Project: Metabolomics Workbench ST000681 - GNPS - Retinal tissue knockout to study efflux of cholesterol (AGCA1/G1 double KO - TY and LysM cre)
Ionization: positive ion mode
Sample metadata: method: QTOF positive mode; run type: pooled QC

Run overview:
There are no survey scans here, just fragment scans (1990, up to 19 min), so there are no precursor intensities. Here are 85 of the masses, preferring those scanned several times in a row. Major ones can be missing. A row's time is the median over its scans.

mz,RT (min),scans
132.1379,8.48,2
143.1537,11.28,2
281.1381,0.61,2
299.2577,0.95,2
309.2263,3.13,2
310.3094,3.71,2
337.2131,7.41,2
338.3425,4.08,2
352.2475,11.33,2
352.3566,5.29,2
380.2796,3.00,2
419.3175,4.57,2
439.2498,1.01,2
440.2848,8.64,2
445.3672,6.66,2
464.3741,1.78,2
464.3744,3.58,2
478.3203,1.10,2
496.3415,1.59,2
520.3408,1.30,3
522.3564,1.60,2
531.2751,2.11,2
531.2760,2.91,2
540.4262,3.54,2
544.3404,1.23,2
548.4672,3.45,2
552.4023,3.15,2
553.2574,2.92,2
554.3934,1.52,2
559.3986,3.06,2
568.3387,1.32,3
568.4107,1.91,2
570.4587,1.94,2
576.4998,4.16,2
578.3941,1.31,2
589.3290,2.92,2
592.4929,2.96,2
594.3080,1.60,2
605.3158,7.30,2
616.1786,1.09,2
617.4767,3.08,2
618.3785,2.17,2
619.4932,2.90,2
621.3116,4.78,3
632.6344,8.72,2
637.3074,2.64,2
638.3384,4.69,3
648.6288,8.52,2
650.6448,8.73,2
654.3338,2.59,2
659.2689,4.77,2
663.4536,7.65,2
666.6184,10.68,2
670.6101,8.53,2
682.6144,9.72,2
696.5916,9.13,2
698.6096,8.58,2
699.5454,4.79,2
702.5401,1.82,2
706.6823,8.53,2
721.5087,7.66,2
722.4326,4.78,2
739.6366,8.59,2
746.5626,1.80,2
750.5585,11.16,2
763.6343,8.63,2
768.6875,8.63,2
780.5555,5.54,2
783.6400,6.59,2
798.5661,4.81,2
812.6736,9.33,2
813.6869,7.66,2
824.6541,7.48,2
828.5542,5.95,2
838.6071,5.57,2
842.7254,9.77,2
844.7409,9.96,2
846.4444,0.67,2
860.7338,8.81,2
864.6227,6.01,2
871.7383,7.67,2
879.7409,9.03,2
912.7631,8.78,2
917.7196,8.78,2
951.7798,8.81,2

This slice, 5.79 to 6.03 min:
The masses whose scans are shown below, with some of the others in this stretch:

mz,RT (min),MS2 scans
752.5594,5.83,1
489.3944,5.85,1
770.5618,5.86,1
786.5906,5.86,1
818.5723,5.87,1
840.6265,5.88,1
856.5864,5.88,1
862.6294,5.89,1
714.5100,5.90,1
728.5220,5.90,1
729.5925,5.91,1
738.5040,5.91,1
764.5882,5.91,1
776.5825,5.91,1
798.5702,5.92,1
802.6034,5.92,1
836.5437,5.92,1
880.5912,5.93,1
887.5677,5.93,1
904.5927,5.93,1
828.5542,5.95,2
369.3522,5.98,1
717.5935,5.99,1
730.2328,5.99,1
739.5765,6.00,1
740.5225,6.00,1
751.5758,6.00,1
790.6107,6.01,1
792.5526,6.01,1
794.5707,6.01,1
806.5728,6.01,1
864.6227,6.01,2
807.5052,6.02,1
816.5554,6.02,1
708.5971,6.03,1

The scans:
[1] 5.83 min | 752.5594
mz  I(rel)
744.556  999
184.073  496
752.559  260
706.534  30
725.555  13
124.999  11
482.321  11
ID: Tentative composition C43H79NO7P+. Some main peaks are unassigned, so the spectrum may be mixed.

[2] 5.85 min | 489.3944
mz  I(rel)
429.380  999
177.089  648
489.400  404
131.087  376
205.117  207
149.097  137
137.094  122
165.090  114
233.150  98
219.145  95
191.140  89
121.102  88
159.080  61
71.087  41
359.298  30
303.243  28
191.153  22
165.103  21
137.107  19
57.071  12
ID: The ion is C31H53O4+. This scan alone may not settle the call. Some main peaks are unassigned, so the spectrum may be mixed.

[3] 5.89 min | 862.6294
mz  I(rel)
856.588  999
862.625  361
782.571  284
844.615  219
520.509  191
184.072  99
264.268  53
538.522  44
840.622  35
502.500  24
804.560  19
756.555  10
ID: The ion is C46H88NO13+.

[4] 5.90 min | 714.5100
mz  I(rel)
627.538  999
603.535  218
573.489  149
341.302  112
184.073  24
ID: The ion is C39H73NO8P+.

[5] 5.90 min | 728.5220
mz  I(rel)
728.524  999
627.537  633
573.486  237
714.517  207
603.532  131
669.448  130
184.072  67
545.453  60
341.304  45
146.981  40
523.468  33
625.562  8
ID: Candidate ion formulas, none certain: C38H76NNaO8P+, score 0.57. If right, neutral C38H76NO8P, [M+Na]+. Under C38H76NNaO8P+: assigned ions: 669.448 C35H67NaO8P+, 603.532 C37H72NaO4+, 341.304 C21H41O3+, 146.981 C2H5NaO4P+. Mass differences fit C3H9N to 669.448.

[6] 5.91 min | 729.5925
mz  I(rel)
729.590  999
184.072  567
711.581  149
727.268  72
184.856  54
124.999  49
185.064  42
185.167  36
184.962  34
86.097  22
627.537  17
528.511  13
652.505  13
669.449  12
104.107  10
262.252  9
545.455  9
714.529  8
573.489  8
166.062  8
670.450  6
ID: [M+H]+ of SM 36:2;O2, C41H81N2O6P (rule-based lipid annotation). Only the total of carbons and double bonds is known.
Peak formulas, by exact mass:
729.590 = precursor
711.581 = C41H80N2O5P+
184.072 = C5H15NO4P+
124.999 = C2H6O4P+

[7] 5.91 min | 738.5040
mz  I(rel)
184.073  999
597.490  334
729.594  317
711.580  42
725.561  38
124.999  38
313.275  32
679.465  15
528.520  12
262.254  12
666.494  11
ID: Tentative composition C41H73NO8P+. (p = 0.72).
Peak formulas, by exact mass:
597.490 = C39H65O4+
184.073 = C5H15NO4P+

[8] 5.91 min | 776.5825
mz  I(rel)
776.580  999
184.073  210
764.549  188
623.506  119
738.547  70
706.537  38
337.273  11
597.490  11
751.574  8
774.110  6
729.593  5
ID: Tentative composition C42H83NO9P+. This scan alone may not settle the call.

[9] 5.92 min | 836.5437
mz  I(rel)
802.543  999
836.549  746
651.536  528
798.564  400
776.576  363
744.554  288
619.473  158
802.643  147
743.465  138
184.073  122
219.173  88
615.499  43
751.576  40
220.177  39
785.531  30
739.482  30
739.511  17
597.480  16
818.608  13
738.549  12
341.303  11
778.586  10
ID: phosphatidylserine; PS 40:6; C46H78NO10P; [M+H]+.
Peak formulas, by exact mass:
836.549 = precursor
743.465 = C43H68O8P+
615.499 = C39H67O5+
219.173 = C15H23O+

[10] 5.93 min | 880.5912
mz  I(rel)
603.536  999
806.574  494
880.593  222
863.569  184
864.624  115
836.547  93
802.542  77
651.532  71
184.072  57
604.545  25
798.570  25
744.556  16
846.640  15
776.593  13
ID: The ion is C45H87NO13P+. This scan alone may not settle the call. (p = 0.96).
Peak formulas, by exact mass:
880.593 = precursor
863.569 = C45H84O13P+
802.542 = C39H81NO13P+
603.536 = C39H71O4+
184.072 = C5H15NO4P+

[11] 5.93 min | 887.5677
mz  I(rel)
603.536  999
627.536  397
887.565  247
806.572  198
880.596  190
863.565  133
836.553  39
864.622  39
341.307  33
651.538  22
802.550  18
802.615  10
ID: Tentatively the lipid PI 38:4 (C47H83O13P, [M+H]+). Another ion of the same compound would help confirm this. (p = 0.56).
Peak formulas, by exact mass:
887.565 = precursor
627.536 = C41H71O4+
603.536 = C39H71O4+

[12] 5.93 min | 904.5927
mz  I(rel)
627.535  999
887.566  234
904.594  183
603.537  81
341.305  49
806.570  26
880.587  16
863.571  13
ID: Comes out with scan 11, and the two masses fit one molecule, C47H83O13P, as [M+H]+ there and [M+NH4]+ here. Lipid: PI 38:4 (C47H83O13P, [M+NH4]+).
Peak formulas, by exact mass:
904.594 = precursor
887.566 = C47H84O13P+
627.535 = C41H71O4+
603.537 = C39H71O4+
341.305 = C21H41O3+

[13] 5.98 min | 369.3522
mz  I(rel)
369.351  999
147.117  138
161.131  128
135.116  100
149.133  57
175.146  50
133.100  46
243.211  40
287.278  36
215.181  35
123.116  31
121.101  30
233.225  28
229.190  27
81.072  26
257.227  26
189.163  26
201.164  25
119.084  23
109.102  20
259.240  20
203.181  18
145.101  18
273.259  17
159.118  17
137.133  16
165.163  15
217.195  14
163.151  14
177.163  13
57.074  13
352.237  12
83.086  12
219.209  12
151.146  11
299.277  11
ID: The ion is C27H45+. (p = 1.00). Class: Steroids and steroid derivatives.
Peak formulas, by exact mass:
369.351 = precursor
257.227 = C19H29+
243.211 = C18H27+
233.225 = C17H29+
219.209 = C16H27+
217.195 = C16H25+
201.164 = C15H21+
189.163 = C14H21+
177.163 = C13H21+
165.163 = C12H21+
161.131 = C12H17+
149.133 = C11H17+
147.117 = C11H15+
145.101 = C11H13+
137.133 = C10H17+
135.116 = C10H15+
133.100 = C10H13+
123.116 = C9H15+
121.101 = C9H13+
109.102 = C8H13+
83.086 = C6H11+

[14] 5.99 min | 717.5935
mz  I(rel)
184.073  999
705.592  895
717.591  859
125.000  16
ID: Lipid SM 35:1;O2 (C40H81N2O6P, [M+H]+); chains and positions are not fixed. (p = 0.99).
Peak formulas, by exact mass:
717.591 = precursor
184.073 = C5H15NO4P+

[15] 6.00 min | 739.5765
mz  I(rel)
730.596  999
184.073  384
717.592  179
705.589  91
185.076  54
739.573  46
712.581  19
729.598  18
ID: Comes out with scan 14, and the two masses fit one molecule, C40H81N2O6P, as [M+H]+ there and [M+Na]+ here. That would make the ion C40H81N2NaO6P+.

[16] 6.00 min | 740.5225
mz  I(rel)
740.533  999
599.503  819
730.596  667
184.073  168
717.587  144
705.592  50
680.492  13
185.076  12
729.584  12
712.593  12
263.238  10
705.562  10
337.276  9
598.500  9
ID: The ion is C41H75NO8P+. (p = 0.95). Class: Glycerophospholipids.
Peak formulas, by exact mass:
599.503 = C39H67O4+
184.073 = C5H15NO4P+

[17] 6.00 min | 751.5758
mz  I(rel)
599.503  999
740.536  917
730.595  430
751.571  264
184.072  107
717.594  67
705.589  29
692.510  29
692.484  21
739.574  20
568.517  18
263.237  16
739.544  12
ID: Ion C41H81N2NaO6P+, likely [M+Na]+ of C41H81N2O6P; structure open.

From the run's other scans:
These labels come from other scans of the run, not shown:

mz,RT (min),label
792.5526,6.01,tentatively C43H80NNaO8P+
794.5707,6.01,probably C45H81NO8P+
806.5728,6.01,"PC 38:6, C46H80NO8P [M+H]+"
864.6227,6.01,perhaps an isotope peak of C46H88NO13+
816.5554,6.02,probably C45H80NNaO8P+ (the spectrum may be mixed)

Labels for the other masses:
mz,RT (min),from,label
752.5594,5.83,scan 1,tentatively C43H79NO7P+ (the spectrum may be mixed)
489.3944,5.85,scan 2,probably C31H53O4+ (the spectrum may be mixed)
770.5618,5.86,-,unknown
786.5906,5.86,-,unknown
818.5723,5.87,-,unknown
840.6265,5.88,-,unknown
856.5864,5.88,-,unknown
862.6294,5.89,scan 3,probably C46H88NO13+
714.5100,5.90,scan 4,probably C39H73NO8P+
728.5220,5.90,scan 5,unknown
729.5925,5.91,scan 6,"SM 36:2;O2, C41H81N2O6P [M+H]+"
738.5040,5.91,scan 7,tentatively C41H73NO8P+
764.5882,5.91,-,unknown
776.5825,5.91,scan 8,tentatively C42H83NO9P+
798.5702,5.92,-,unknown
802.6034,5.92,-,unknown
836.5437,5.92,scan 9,"PS 40:6, C46H78NO10P [M+H]+"
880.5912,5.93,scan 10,probably C45H87NO13P+
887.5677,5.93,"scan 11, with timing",probably [M+H]+ of the molecule that gives 904.5927 (PI 38:4)
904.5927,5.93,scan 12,"PI 38:4, C47H83O13P [M+NH4]+"
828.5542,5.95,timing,probably [M+Na]+ of the molecule that gives 806.5728 (PC 38:6)
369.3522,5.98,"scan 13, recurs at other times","C27H45+ (perhaps background, or a peak's tail)"
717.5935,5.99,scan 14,"SM 35:1;O2, C40H81N2O6P [M+H]+"
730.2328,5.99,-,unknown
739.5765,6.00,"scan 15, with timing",probably [M+Na]+ of the molecule that gives 717.5935 (SM 35:1;O2)
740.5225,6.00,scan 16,C41H75NO8P+
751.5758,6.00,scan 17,probably C41H81N2O6P [M+Na]+
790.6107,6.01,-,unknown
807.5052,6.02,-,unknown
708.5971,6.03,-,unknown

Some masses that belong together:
- At 5.93 min, 2 masses probably come from one molecule, PI 38:4 (C47H83O13P): 904.5927 [M+NH4]+ and 887.5677 [M+H]+.
- At 5.99 min, 2 masses probably come from one molecule, SM 35:1;O2 (C40H81N2O6P): 717.5935 [M+H]+ and 739.5765 [M+Na]+.
- At 6.01 min, 2 masses probably come from one molecule, PC 38:6 (C46H80NO8P): 806.5728 [M+H]+ and 828.5542 [M+Na]+.